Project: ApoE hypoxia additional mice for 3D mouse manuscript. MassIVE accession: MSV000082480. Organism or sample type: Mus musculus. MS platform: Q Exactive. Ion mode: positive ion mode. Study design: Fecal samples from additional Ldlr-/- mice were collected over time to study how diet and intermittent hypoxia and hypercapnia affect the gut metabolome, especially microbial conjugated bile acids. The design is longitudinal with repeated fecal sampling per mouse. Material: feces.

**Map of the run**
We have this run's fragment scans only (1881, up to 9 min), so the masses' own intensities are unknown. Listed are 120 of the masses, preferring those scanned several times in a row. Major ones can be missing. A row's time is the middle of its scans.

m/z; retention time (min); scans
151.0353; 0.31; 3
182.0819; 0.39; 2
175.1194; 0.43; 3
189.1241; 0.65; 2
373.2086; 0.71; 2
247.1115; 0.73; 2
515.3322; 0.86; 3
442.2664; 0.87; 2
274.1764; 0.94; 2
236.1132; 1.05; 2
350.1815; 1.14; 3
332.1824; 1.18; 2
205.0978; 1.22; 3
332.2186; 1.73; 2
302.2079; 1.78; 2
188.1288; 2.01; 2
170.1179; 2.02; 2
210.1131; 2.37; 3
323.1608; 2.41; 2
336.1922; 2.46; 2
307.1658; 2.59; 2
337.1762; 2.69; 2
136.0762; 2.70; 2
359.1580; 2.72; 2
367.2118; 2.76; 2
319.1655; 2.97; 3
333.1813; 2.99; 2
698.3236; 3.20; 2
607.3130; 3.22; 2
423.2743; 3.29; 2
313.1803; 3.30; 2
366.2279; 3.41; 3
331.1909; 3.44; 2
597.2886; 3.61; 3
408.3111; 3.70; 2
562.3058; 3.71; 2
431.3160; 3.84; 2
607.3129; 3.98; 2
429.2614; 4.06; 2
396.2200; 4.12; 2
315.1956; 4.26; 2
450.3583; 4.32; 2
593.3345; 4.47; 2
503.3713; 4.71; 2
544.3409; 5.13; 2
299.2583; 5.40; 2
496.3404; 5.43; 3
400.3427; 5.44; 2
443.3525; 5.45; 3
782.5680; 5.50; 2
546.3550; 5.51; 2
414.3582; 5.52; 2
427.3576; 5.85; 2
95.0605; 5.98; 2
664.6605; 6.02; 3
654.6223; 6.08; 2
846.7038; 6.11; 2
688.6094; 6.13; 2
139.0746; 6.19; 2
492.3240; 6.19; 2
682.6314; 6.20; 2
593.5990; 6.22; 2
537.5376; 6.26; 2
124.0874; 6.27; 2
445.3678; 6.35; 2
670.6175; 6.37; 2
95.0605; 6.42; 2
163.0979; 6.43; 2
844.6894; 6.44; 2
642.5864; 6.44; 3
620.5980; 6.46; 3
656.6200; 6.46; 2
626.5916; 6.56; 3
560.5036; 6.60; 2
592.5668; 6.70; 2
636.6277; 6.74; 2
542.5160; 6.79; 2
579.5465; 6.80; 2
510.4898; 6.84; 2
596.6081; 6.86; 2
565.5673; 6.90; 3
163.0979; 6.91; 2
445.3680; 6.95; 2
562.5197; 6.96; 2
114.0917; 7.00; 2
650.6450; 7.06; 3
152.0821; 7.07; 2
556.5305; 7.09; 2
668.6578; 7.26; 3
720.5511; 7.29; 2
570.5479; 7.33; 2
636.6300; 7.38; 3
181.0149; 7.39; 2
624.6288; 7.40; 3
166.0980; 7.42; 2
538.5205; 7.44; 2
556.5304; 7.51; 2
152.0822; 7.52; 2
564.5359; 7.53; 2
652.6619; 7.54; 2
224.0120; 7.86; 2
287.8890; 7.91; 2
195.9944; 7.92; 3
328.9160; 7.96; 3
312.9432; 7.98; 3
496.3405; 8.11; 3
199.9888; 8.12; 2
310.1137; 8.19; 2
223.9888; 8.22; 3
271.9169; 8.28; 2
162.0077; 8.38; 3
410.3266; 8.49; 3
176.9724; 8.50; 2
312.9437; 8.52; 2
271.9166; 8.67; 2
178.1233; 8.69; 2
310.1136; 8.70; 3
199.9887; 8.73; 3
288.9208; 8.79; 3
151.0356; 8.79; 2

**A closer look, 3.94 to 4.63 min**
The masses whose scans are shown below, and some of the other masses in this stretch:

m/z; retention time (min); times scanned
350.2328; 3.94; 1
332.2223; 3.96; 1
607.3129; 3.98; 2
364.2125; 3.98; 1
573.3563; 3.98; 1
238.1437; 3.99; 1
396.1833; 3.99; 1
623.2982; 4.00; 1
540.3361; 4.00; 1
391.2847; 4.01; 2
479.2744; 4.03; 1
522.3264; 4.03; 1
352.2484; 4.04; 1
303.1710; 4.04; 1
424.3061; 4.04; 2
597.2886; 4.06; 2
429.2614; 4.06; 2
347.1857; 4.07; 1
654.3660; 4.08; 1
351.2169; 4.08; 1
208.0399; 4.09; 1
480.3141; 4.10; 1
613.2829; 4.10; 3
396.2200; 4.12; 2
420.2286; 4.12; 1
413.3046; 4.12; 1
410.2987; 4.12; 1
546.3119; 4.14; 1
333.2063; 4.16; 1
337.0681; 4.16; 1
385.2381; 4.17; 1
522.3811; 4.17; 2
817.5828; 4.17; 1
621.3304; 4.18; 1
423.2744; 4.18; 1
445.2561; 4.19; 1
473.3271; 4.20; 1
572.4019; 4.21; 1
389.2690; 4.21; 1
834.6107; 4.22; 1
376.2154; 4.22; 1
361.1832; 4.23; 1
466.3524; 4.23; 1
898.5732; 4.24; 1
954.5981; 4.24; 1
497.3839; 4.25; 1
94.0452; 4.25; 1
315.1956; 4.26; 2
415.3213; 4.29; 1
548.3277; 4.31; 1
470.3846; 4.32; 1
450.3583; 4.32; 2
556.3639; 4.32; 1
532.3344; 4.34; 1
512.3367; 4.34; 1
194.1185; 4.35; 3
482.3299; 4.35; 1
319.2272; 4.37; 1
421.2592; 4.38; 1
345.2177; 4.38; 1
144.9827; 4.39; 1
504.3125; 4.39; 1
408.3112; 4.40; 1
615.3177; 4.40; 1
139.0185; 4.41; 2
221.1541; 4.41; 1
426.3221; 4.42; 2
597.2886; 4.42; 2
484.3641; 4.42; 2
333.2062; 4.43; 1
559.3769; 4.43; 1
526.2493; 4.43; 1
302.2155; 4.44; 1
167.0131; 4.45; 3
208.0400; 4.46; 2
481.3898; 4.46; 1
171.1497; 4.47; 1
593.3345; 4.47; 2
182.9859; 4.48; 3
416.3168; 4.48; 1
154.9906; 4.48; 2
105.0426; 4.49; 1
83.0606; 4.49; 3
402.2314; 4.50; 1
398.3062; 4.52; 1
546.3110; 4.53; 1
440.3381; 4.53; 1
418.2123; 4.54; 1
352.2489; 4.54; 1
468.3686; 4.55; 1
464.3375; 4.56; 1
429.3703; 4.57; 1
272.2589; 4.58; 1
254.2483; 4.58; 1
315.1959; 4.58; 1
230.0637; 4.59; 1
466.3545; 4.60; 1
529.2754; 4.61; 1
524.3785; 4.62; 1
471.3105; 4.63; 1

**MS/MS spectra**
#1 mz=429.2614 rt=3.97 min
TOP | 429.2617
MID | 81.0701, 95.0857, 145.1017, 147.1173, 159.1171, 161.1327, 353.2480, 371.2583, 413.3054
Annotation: Ion C24H38NaO5+, likely [M+Na]+ of C24H38O5; structure open. Estimated probability 0.97. Likely class: Steroids and steroid derivatives.
Possible structures for C24H38O5 [M+Na]+ (probability): 3alpha,6beta,7beta-Trihydroxy-5beta-chol-22-en-24-oic Acid, CC(C=CC(=O)O)C1CCC2C3C(O)C(O)C4CC(O)CCC4(C)C3CCC12C (0.09) | 7-Ketodeoxycholic acid, CC(CCC(=O)O)C1CCC2C3C(=O)CC4CC(O)CCC4(C)C3CC(O)C12C (0.09) | other (0.82)
Peak formulas, by exact mass: m/z 81.0701 C6H9+ | m/z 95.0857 C7H11+ | m/z 145.1017 C11H13+ | m/z 147.1173 C11H15+ | m/z 159.1171 C12H15+ | m/z 161.1327 C12H17+ | m/z 353.2480 C24H33O2+ | m/z 371.2583 C24H35O3+ | m/z 429.2617 C24H38NaO5+ (precursor)

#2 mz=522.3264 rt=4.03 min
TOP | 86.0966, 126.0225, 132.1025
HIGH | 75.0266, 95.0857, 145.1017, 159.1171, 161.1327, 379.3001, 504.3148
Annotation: Ion formula C29H48NO5S+; adduct and structure open. Estimated probability 0.92. Likely class: Steroids and steroid derivatives. This scan alone may not settle the call.
Peak formulas, by exact mass: m/z 75.0266 C3H7S+ | m/z 86.0966 C5H12N+ | m/z 95.0857 C7H11+ | m/z 126.0225 C2H8NO3S+ | m/z 132.1025 C6H14NO2+ | m/z 145.1017 C11H13+ | m/z 159.1171 C12H15+ | m/z 161.1327 C12H17+ | m/z 379.3001 C27H39O+ | m/z 504.3148 C29H46NO4S+

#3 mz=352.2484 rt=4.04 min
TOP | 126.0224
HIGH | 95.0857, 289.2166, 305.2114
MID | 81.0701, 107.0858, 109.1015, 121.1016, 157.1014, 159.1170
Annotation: Ion C20H34NO4+, likely [M+NH4]+ of C20H30O4; structure open. Estimated probability 0.86.
Possible structures for C20H30O4 [M+NH4]+ (probability): CC1(C(=O)O)CCCC2(C)C3CCC4CC3(CCC12)CC4C(=O)O (0.11) | Agathic acid, C=C1CCC2C(C)(C(=O)O)CCCC2(C)C1CCC(C)=CC(=O)O (0.04) | other (0.85)
Peak formulas, by exact mass: m/z 81.0701 C6H9+ | m/z 95.0857 C7H11+ | m/z 107.0858 C8H11+ | m/z 109.1015 C8H13+ | m/z 121.1016 C9H13+ | m/z 157.1014 C12H13+ | m/z 159.1170 C12H15+ | m/z 289.2166 C19H29O2+ | m/z 305.2114 C19H29O3+

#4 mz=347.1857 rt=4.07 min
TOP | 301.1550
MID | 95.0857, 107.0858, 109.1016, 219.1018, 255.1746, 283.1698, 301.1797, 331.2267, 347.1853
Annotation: Best ion formula, uncertain: C20H27O5+. Much of the strong signal is not assigned to this ion.

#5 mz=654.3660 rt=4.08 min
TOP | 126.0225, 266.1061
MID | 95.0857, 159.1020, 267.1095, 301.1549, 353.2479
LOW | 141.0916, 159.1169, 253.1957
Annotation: Fragments with one fitting formula: 159.1020 C8H15O3+, 95.0857 C7H11+.

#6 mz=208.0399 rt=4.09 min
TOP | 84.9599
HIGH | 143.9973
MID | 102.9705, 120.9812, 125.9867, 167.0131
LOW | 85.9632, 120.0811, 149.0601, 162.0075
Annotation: Reads as calcium adduct ion (CaC7H10N3O2+). Estimated probability 0.80.

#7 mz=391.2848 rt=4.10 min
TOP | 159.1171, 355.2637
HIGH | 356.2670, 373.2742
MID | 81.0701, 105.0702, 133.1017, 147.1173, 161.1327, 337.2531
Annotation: Likely cholic acid, CC(CCC(=O)O)C1CCC2C3C(O)CC4CC(O)CCC4(C)C3CC(O)C12C or a close isomer (C24H40O5, [M+H-H2O]+). Estimated probability 0.73.
Possible structures (probability): cholic acid, CC(CCC(=O)O)C1CCC2C3C(O)CC4CC(O)CCC4(C)C3CC(O)C12C as [M+H-H2O]+ (0.35) | CC(CCC(=O)O)C1CCC2C3CCC4CC(O)CCC4(C)C34OC4CC12C as [M+H]+ (0.04) | 3beta-Hydroxy-11-oxo-5beta-cholan-24-oic Acid, CC(CCC(=O)O)C1CCC2C3CCC4CC(O)CCC4(C)C3C(=O)CC12C as [M+H]+ (0.04) | CC(CCC(=O)O)C1CCC2C3C(O)CC4CC(O)CCC4(C)C3C(O)CC12C as [M+H-H2O]+ (0.04) | 3alpha,12alpha,15alpha-Trihydroxy-5beta-cholan-24-oic Acid, CC(CCC(=O)O)C1CC(O)C2C3CCC4CC(O)CCC4(C)C3CC(O)C12C as [M+H-H2O]+ (0.04) | other (0.49)
Peak formulas, by exact mass: m/z 81.0701 C6H9+ | m/z 105.0702 C8H9+ | m/z 133.1017 C10H13+ | m/z 147.1173 C11H15+ | m/z 159.1171 C12H15+ | m/z 161.1327 C12H17+ | m/z 337.2531 C24H33O+ | m/z 355.2637 C24H35O2+ | m/z 373.2742 C24H37O3+

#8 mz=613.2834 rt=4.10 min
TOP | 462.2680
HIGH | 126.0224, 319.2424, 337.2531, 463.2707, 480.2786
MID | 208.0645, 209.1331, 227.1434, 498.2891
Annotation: Ion formula C26H49N2O10S2+; adduct and structure open. Estimated probability 0.99. Likely class: Steroids and steroid derivatives.
Peak formulas, by exact mass: m/z 126.0224 C2H8NO3S+ | m/z 208.0645 C7H14NO4S+ | m/z 227.1434 C16H19O+

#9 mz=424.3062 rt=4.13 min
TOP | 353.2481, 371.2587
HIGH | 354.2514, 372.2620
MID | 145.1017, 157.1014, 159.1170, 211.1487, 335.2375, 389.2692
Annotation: Comes out with scan 1, and together they fit one molecule, C24H38O5, as [M+Na]+ there and [M+NH4]+ here. Likely 3-Dehydrocholic acid, CC(CCC(=O)O)C1CCC2C3C(O)CC4CC(=O)CCC4(C)C3CC(O)C12C or a close isomer (C24H38O5, [M+NH4]+). Estimated probability 0.86. Likely class: Steroids and steroid derivatives.
Possible structures for C24H38O5 [M+NH4]+ (probability): 3-Dehydrocholic acid, CC(CCC(=O)O)C1CCC2C3C(O)CC4CC(=O)CCC4(C)C3CC(O)C12C (0.38) | other (0.62)
Peak formulas, by exact mass: m/z 145.1017 C11H13+ | m/z 157.1014 C12H13+ | m/z 159.1170 C12H15+ | m/z 211.1487 C16H19+ | m/z 335.2375 C24H31O+ | m/z 353.2481 C24H33O2+ | m/z 371.2587 C24H35O3+ | m/z 389.2692 C24H37O4+

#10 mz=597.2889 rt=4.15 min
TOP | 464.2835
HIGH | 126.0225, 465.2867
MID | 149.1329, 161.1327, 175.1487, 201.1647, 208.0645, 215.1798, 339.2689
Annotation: Ion formula C26H49N2O9S2+; adduct and structure open.

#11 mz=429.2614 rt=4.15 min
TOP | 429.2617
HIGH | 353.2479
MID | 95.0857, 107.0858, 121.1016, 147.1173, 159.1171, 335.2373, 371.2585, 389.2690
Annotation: Appears at about the same time as scan 9, and the two masses fit one molecule, C24H38O5, as [M+NH4]+ there and [M+Na]+ here. Going by this scan only: [M+Na]+ of C24H38O5; a weak lead is CC(CCC(=O)O)C1CCC2C3C(=O)C(O)C4CC(O)CCC4(C)C3CCC12C or something close to it. Estimated probability 0.59. Likely class: Steroids and steroid derivatives.
Peak formulas, by exact mass: m/z 95.0857 C7H11+ | m/z 107.0858 C8H11+ | m/z 121.1016 C9H13+ | m/z 147.1173 C11H15+ | m/z 159.1171 C12H15+ | m/z 335.2373 C24H31O+ | m/z 353.2479 C24H33O2+ | m/z 371.2585 C24H35O3+ | m/z 389.2690 C24H37O4+ | m/z 429.2617 C24H38NaO5+ (precursor)

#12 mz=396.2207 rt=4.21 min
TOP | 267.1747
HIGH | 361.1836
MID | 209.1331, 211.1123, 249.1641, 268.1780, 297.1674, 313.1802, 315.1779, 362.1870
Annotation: Ion C21H34NO4S+, likely [M+NH4]+ of C21H30O4S; structure open. Estimated probability 0.89.
Peak formulas, by exact mass: m/z 209.1331 C16H17+ | m/z 211.1123 C15H15O+ | m/z 249.1641 C19H21+ | m/z 267.1747 C19H23O+ | m/z 297.1674 C20H25S+ | m/z 313.1802 C20H25O3+ | m/z 315.1779 C20H27OS+ | m/z 361.1836 C21H29O3S+

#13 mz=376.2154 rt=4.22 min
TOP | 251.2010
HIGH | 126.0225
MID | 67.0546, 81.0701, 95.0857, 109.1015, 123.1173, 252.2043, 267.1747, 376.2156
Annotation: A weak lead: FA 16:2;O amide of taurine, C18H33NO5S, [M+H]+. Estimated probability 0.63.
Peak formulas, by exact mass: m/z 67.0546 C5H7+ | m/z 81.0701 C6H9+ | m/z 95.0857 C7H11+ | m/z 109.1015 C8H13+ | m/z 123.1173 C9H15+ | m/z 126.0225 C2H8NO3S+ | m/z 251.2010 C16H27O2+ | m/z 376.2156 C18H34NO5S+ (precursor)

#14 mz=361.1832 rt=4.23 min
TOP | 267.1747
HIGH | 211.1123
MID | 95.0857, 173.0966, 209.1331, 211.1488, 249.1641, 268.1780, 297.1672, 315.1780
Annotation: Mass differences fit CH2O2 to 315.1780, CH2O2 + H2O to 297.1672. Fragments with one fitting formula: 95.0857 C7H11+. Candidate ion formulas, none certain: C21H29O3S+, score 0.38.

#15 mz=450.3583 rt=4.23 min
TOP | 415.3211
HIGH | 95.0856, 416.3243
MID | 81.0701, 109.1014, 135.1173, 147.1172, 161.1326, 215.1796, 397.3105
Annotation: Ion C27H48NO4+, likely [M+NH4]+ of C27H44O4; structure open. Estimated probability 0.81. Likely class: Steroids and steroid derivatives.
Peak formulas, by exact mass: m/z 81.0701 C6H9+ | m/z 95.0856 C7H11+ | m/z 109.1014 C8H13+ | m/z 135.1173 C10H15+ | m/z 147.1172 C11H15+ | m/z 161.1326 C12H17+ | m/z 215.1796 C16H23+ | m/z 397.3105 C27H41O2+ | m/z 415.3211 C27H43O3+

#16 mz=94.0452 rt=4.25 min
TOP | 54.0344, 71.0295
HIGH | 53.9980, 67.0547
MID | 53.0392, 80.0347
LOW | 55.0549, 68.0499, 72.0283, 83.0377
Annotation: No annotation.

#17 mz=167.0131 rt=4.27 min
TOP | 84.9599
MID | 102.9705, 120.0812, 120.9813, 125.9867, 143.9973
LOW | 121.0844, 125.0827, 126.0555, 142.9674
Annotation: Reads as calcium adduct ion (CaC5H7N2O2+). Estimated probability 0.86.

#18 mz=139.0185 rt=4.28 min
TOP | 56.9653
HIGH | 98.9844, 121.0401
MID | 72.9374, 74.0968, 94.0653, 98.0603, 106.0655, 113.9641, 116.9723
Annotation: Unassigned.

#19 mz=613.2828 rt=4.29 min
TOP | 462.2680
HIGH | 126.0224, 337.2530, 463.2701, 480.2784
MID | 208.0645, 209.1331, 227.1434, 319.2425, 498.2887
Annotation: Ion formula C26H49N2O10S2+; adduct and structure open. Estimated probability 0.99. Likely class: Steroids and steroid derivatives.
Peak formulas, by exact mass: m/z 126.0224 C2H8NO3S+ | m/z 208.0645 C7H14NO4S+ | m/z 227.1434 C16H19O+

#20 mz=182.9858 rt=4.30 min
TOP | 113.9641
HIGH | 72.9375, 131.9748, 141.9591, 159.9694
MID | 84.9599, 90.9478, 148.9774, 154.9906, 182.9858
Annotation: Reads as inorganic or metal-containing ion. Estimated probability 0.80.

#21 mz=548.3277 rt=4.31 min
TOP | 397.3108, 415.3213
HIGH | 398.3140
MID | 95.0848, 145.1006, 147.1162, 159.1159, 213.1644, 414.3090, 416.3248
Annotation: Ion C27H50NO8S+, likely [M+NH4]+ of C27H46O8S; structure open.

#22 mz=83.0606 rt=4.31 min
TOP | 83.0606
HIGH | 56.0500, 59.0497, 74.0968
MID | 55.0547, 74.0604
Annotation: [M+H]+ of C4H6N2; best candidate, uncertain: Fomepizole, Cc1cn[nH]c1.

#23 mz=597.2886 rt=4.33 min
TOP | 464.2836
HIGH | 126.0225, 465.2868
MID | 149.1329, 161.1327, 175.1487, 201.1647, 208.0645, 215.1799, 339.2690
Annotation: Ion formula C26H49N2O9S2+; adduct and structure open. Estimated probability 0.99.
Peak formulas, by exact mass: m/z 126.0225 C2H8NO3S+ | m/z 149.1329 C11H17+ | m/z 161.1327 C12H17+ | m/z 175.1487 C13H19+ | m/z 201.1647 C15H21+ | m/z 208.0645 C7H14NO4S+ | m/z 215.1799 C16H23+ | m/z 339.2690 C24H35O+

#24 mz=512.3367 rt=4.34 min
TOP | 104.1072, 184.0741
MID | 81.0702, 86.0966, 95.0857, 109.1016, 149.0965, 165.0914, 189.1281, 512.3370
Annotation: A weak lead: LPC 16:0;O, C24H50NO8P, [M+H]+. Estimated probability 0.93.
Peak formulas, by exact mass: m/z 81.0702 C6H9+ | m/z 86.0966 C5H12N+ | m/z 95.0857 C7H11+ | m/z 104.1072 C5H14NO+ | m/z 109.1016 C8H13+ | m/z 149.0965 C10H13O+ | m/z 165.0914 C10H13O2+ | m/z 184.0741 C5H15NO4P+ | m/z 189.1281 C13H17O+ | m/z 512.3370 C24H51NO8P+ (precursor)

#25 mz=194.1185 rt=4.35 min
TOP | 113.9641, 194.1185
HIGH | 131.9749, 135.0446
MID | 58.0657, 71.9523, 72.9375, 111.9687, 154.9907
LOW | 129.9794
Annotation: Best ion formula, uncertain: C11H16NO2+. This scan alone may not settle the call. Much of the strong signal is not assigned to this ion.

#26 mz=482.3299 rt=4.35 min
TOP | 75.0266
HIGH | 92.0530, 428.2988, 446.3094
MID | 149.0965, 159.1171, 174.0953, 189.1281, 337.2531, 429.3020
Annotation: [M+H]+ of C27H47NO4S; best candidate, uncertain: CSCCNC(=O)CCC(C)C1CCC2C3C(O)C(O)C4CC(O)CCC4(C)C3CCC12C. Estimated probability 0.54.
Possible structures for C27H47NO4S [M+H]+ (probability): CSCCNC(=O)CCC(C)C1CCC2C3C(O)C(O)C4CC(O)CCC4(C)C3CCC12C (0.54) | CSCCNC(=O)CCC(C)C1CCC2C3C(O)CC4CC(O)CCC4(C)C3CC(O)C12C (0.17) | other (0.29)
Peak formulas, by exact mass: m/z 75.0266 C3H7S+ | m/z 92.0530 C3H10NS+ | m/z 149.0965 C10H13O+ | m/z 159.1171 C12H15+ | m/z 174.0953 C8H16NOS+ | m/z 189.1281 C13H17O+ | m/z 337.2531 C24H33O+ | m/z 428.2988 C27H42NOS+ | m/z 446.3094 C27H44NO2S+

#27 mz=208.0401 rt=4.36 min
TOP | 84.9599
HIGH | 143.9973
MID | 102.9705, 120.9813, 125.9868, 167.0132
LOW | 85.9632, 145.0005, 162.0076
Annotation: Reads as calcium adduct ion (CaC7H10N3O2+). Estimated probability 0.80.

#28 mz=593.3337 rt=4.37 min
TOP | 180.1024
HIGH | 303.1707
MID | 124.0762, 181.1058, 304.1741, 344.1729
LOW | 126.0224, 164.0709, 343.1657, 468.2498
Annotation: [M+H]+ of C33H44N4O6; best candidate, uncertain: Urobilinogen, CCC1=C(C)C(Cc2[nH]c(Cc3[nH]c(CC4NC(=O)C(C)=C4CC)c(C)c3CCC(=O)O)c(CCC(=O)O)c2C)NC1=O. Estimated probability 0.65. Likely class: Tetrapyrroles and derivatives.
Possible structures for C33H44N4O6 [M+H]+ (probability): Urobilinogen, CCC1=C(C)C(Cc2[nH]c(Cc3[nH]c(CC4NC(=O)C(C)=C4CC)c(C)c3CCC(=O)O)c(CCC(=O)O)c2C)NC1=O (0.65) | CCC1=C(C)C(Cc2[nH]c(Cc3[nH]c(CC4NC(=O)C(CC)=C4C)c(C)c3CCC(=O)O)c(CCC(=O)O)c2C)NC1=O (0.06) | other (0.29)
Peak formulas, by exact mass: m/z 124.0762 C7H10NO+ | m/z 180.1024 C10H14NO2+ | m/z 303.1707 C17H23N2O3+ | m/z 343.1657 C19H23N2O4+

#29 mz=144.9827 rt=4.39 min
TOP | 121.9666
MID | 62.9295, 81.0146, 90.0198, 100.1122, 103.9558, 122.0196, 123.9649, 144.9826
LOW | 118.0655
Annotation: Reads as inorganic or metal-containing ion. Estimated probability 0.80.

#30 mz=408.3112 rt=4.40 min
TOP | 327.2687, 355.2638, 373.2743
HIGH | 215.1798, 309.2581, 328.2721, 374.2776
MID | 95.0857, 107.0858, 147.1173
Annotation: [M+NH4]+ of C24H38O4; best candidate, uncertain: 12-Ketolithocholic acid, CC(CCC(=O)O)C1CCC2C3CCC4CC(O)CCC4(C)C3CC(=O)C12C. Estimated probability 0.55.
Possible structures for C24H38O4 [M+NH4]+ (probability): 12-Ketolithocholic acid, CC(CCC(=O)O)C1CCC2C3CCC4CC(O)CCC4(C)C3CC(=O)C12C (0.55) | 7beta-Hydroxy-12-oxo-5beta-cholan-24-oic Acid, CC(CCC(=O)O)C1CCC2C3C(O)CC4CCCCC4(C)C3CC(=O)C12C (0.07) | 3a,7k-chenodeoxy-cholic-acid, CC(CCC(=O)O)C1CCC2C3C(=O)CC4CC(O)CCC4(C)C3CCC12C (0.06) | other (0.32)
Peak formulas, by exact mass: m/z 95.0857 C7H11+ | m/z 107.0858 C8H11+ | m/z 147.1173 C11H15+ | m/z 215.1798 C16H23+ | m/z 309.2581 C23H33+ | m/z 327.2687 C23H35O+ | m/z 355.2638 C24H35O2+ | m/z 373.2743 C24H37O3+

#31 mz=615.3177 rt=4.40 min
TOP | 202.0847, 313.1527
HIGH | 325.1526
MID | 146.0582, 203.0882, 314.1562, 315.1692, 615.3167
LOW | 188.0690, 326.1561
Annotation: Elutes with scan 28, and the two masses fit one molecule, C33H44N4O6, as [M+H]+ there and [M+Na]+ here. [M+Na]+ of C33H44N4O6, probably Urobilinogen, CCC1=C(C)C(Cc2[nH]c(Cc3[nH]c(CC4NC(=O)C(C)=C4CC)c(C)c3CCC(=O)O)c(CCC(=O)O)c2C)NC1=O. Estimated probability 0.72.
Possible structures for C33H44N4O6 [M+Na]+ (probability): Urobilinogen, CCC1=C(C)C(Cc2[nH]c(Cc3[nH]c(CC4NC(=O)C(C)=C4CC)c(C)c3CCC(=O)O)c(CCC(=O)O)c2C)NC1=O (0.72) | CCC1=C(C)C(Cc2[nH]c(Cc3[nH]c(CC4NC(=O)C(CC)=C4C)c(C)c3CCC(=O)O)c(CCC(=O)O)c2C)NC1=O (0.08) | other (0.20)
Peak formulas, by exact mass: m/z 146.0582 C7H9NNaO+ | m/z 188.0690 C9H11NNaO2+ | m/z 202.0847 C10H13NNaO2+ | m/z 315.1692 C16H24N2NaO3+ | m/z 615.3167 C33H44N4NaO6+ (precursor)

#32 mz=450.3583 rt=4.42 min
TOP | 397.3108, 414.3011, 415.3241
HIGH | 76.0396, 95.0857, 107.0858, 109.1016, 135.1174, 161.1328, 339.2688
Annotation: Ion formula C27H48NO4+; adduct and structure open. Estimated probability 0.96. Likely class: Steroids and steroid derivatives.
Peak formulas, by exact mass: m/z 95.0857 C7H11+ | m/z 107.0858 C8H11+ | m/z 109.1016 C8H13+ | m/z 135.1174 C10H15+ | m/z 161.1328 C12H17+ | m/z 339.2688 C24H35O+ | m/z 397.3108 C27H41O2+

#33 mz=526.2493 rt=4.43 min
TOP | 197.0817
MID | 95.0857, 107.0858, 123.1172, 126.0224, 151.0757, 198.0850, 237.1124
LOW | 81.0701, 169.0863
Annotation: Fragments with one fitting formula: 123.1172 C9H15+, 107.0858 C8H11+, 95.0857 C7H11+.

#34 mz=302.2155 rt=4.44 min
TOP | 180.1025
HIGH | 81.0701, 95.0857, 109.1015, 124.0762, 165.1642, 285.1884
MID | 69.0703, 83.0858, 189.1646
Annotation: Best ion formula, uncertain: C16H32NO2S+. This spectrum alone may not be enough to confirm it. Estimated probability 0.53.
Possible structures for C16H31NO2S [M+H]+ (probability): 2-dodecyl-1,3-thiazolidine-4-carboxylic acid, CCCCCCCCCCCCC1NC(C(=O)O)CS1 (0.20) | other (0.80)
Peak formulas, by exact mass: m/z 69.0703 C5H9+ | m/z 81.0701 C6H9+ | m/z 83.0858 C6H11+ | m/z 95.0857 C7H11+ | m/z 109.1015 C8H13+ | m/z 124.0762 C7H10NO+ | m/z 165.1642 C12H21+ | m/z 189.1646 C14H21+ | m/z 285.1884 C16H29O2S+

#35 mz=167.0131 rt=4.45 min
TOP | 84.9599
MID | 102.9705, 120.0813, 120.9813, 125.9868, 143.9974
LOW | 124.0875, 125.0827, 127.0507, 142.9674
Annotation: Reads as calcium adduct ion (CaC5H7N2O2+). Estimated probability 0.86.

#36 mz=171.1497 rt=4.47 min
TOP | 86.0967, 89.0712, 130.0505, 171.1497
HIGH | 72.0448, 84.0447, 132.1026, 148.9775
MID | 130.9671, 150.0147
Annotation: Ion C9H19N2O+, likely [M+H]+ of C9H18N2O; structure open. This scan alone may not settle the call. Estimated probability 0.87.
Peak formulas, by exact mass: m/z 72.0448 C3H6NO+ | m/z 84.0447 C4H6NO+ | m/z 86.0967 C5H12N+ | m/z 89.0712 C3H9N2O+ | m/z 171.1497 C9H19N2O+ (precursor)

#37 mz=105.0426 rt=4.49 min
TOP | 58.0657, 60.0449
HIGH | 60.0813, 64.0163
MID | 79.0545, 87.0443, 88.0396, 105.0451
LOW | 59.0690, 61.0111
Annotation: Ion formula C4H6N2Na+; adduct and structure open. Another ion of the same compound would help confirm this.

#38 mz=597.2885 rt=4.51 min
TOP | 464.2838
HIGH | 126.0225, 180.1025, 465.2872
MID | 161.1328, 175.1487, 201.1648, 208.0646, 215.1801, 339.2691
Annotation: Ion formula C26H49N2O9S2+; adduct and structure open. Estimated probability 0.99.
Peak formulas, by exact mass: m/z 126.0225 C2H8NO3S+ | m/z 161.1328 C12H17+ | m/z 175.1487 C13H19+ | m/z 180.1025 C10H14NO2+ | m/z 201.1648 C15H21+ | m/z 208.0646 C7H14NO4S+ | m/z 215.1801 C16H23+ | m/z 339.2691 C24H35O+

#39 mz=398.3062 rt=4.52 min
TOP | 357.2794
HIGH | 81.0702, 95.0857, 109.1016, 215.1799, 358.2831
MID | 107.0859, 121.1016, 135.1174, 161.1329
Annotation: Best ion formula, uncertain: C26H40NO2+. Estimated probability 0.65.
Possible structures for C26H43NO4 [M+H-2H2O]+ (probability): CC(=O)NC1CC2CC(O)CCC2(C)C2CCC3(C)C(C(C)CCC(=O)O)CCC3C12 (0.10) | CC(=O)NC1CCC2(C)C(C1)CC(O)C1C2CCC2(C)C(C(C)CCC(=O)O)CCC12 (in silico) (0.07) | other (0.83)
Peak formulas, by exact mass: m/z 81.0702 C6H9+ | m/z 95.0857 C7H11+ | m/z 107.0859 C8H11+ | m/z 109.1016 C8H13+ | m/z 121.1016 C9H13+ | m/z 135.1174 C10H15+ | m/z 161.1329 C12H17+ | m/z 215.1799 C16H23+ | m/z 357.2794 C24H37O2+

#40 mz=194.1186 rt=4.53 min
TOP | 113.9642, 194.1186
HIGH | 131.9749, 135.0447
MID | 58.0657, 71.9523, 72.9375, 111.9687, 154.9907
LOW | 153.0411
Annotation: Best ion formula, uncertain: C11H16NO2+. This scan alone may not settle the call. Much of the strong signal is not assigned to this ion.

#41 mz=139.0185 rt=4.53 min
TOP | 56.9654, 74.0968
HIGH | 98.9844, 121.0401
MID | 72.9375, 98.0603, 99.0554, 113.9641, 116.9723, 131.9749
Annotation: No annotation.

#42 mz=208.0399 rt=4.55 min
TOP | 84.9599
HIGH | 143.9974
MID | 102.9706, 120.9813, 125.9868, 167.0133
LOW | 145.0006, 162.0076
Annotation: Reads as calcium adduct ion (CaC7H10N3O2+). Estimated probability 0.80.

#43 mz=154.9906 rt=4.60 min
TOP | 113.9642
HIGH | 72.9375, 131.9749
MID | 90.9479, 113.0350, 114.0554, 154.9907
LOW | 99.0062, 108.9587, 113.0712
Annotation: Reads as inorganic or metal-containing ion. Estimated probability 0.80.

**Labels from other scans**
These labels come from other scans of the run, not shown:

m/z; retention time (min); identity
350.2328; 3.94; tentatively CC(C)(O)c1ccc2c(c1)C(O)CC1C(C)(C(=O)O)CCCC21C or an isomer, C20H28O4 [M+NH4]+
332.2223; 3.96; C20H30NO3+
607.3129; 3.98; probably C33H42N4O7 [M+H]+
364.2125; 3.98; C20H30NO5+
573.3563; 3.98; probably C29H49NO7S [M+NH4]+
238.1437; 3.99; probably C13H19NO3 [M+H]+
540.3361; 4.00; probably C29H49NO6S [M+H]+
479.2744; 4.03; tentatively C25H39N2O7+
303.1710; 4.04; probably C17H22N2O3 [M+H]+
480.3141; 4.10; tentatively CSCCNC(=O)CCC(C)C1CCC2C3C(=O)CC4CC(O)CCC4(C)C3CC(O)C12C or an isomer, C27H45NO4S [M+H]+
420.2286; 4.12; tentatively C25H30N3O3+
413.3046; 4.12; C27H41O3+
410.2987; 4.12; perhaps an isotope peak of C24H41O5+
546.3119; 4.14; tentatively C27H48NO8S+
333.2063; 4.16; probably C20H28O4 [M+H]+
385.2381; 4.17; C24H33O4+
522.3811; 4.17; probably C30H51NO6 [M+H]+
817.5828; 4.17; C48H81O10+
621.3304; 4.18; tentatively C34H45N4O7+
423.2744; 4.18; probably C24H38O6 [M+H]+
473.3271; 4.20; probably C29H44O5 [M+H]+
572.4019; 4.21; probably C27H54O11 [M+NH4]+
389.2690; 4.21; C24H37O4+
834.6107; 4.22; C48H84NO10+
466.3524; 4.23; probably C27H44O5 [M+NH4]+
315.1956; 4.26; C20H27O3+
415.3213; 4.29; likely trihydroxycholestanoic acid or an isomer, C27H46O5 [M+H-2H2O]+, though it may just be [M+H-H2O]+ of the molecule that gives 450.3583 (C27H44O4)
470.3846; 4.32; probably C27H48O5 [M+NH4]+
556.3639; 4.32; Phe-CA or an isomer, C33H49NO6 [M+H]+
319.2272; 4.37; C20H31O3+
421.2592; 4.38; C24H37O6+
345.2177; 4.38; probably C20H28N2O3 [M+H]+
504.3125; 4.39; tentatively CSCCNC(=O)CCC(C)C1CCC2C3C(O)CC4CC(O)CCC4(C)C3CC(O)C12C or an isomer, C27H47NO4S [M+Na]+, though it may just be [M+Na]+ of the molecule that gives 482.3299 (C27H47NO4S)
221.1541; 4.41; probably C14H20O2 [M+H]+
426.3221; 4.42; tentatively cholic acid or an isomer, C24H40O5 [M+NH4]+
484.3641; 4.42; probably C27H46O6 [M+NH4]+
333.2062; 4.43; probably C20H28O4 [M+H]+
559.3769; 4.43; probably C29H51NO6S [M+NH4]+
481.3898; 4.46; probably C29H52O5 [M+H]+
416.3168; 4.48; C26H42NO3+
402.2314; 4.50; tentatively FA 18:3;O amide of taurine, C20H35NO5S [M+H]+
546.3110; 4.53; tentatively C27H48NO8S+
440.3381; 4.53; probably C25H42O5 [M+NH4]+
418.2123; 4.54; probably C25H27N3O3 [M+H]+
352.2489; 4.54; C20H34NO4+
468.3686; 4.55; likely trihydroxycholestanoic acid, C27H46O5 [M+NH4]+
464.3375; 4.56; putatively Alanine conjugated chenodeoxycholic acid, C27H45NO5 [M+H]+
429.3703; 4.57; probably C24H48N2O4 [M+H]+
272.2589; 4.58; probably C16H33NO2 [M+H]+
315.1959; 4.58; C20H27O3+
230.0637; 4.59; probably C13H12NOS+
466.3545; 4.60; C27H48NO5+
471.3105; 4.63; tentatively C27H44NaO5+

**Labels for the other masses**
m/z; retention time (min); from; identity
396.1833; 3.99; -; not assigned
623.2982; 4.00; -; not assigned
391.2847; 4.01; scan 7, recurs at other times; likely cholic acid or an isomer, C24H40O5 [M+H-H2O]+ (perhaps background, or a peak's tail)
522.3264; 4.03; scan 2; probably C29H48NO5S+
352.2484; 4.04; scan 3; probably C20H30O4 [M+NH4]+
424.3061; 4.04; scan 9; likely 3-Dehydrocholic acid or an isomer, C24H38O5 [M+NH4]+
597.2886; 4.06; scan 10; probably C26H49N2O9S2+
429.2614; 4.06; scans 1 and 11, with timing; tentatively CC(CCC(=O)O)C1CCC2C3C(=O)C(O)C4CC(O)CCC4(C)C3CCC12C or an isomer, C24H38O5 [M+Na]+, though it may just be [M+Na]+ of the molecule that gives 424.3061 (likely 3-Dehydrocholic acid or an isomer)
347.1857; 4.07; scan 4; tentatively C20H27O5+ (the spectrum may be mixed)
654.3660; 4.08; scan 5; not assigned
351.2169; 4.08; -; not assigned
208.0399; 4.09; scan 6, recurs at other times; probably a calcium adduct ion (perhaps background, or a peak's tail)
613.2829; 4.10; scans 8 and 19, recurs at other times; C26H49N2O10S2+ (perhaps background, or a peak's tail)
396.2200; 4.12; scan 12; probably C21H30O4S [M+NH4]+
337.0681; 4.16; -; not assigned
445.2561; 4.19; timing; probably [M+Na]+ of the molecule that gives 423.2744 (C24H38O6)
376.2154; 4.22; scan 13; tentatively FA 16:2;O amide of taurine, C18H33NO5S [M+H]+
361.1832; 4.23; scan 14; not assigned
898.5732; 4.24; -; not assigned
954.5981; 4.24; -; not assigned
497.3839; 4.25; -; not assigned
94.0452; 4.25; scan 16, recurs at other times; not assigned (perhaps background, or a peak's tail)
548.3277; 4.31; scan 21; probably C27H46O8S [M+NH4]+
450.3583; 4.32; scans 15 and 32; probably C27H44O4 [M+NH4]+
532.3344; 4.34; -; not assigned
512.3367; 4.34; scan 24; tentatively LPC 16:0;O, C24H50NO8P [M+H]+
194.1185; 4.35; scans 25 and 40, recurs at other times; tentatively C11H16NO2+ (the spectrum may be mixed) (perhaps background, or a peak's tail)
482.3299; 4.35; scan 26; tentatively CSCCNC(=O)CCC(C)C1CCC2C3C(O)C(O)C4CC(O)CCC4(C)C3CCC12C, C27H47NO4S [M+H]+
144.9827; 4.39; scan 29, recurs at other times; probably an inorganic or metal-containing ion (perhaps background, or a peak's tail)
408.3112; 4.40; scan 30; tentatively 12-Ketolithocholic acid, C24H38O4 [M+NH4]+
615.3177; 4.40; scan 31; likely Urobilinogen, C33H44N4O6 [M+Na]+
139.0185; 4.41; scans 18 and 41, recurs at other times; not assigned (perhaps background, or a peak's tail)
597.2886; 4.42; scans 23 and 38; C26H49N2O9S2+
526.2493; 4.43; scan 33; not assigned
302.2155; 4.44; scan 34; tentatively C16H32NO2S+
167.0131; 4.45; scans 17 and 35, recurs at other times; probably a calcium adduct ion (perhaps background, or a peak's tail)
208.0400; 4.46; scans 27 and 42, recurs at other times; probably a calcium adduct ion (perhaps background, or a peak's tail)
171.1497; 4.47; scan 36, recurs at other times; probably C9H18N2O [M+H]+ (perhaps background, or a peak's tail)
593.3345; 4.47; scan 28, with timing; probably [M+H]+ of the molecule that gives 615.3177 (likely Urobilinogen)
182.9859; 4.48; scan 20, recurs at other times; probably an inorganic or metal-containing ion (perhaps background, or a peak's tail)
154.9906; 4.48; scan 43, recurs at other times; probably an inorganic or metal-containing ion (perhaps background, or a peak's tail)
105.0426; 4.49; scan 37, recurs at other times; probably C4H6N2Na+ (perhaps background, or a peak's tail)
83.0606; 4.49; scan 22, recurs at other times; tentatively Fomepizole, C4H6N2 [M+H]+ (perhaps background, or a peak's tail)
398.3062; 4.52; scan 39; tentatively C26H40NO2+
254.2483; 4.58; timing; probably [M+H-H2O]+ of the molecule that gives 272.2589 (C16H33NO2)
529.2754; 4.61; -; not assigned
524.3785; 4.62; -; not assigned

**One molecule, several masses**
- At 4.18 min, 2 masses probably come from one molecule, C24H38O6: 423.2744 [M+H]+ and 445.2561 [M+Na]+.
- At 4.40 min, 2 masses probably come from one molecule, likely Urobilinogen (C33H44N4O6): 615.3177 [M+Na]+ and 593.3345 [M+H]+.
- At 4.58 min, 2 masses probably come from one molecule, C16H33NO2: 272.2589 [M+H]+ and 254.2483 [M+H-H2O]+.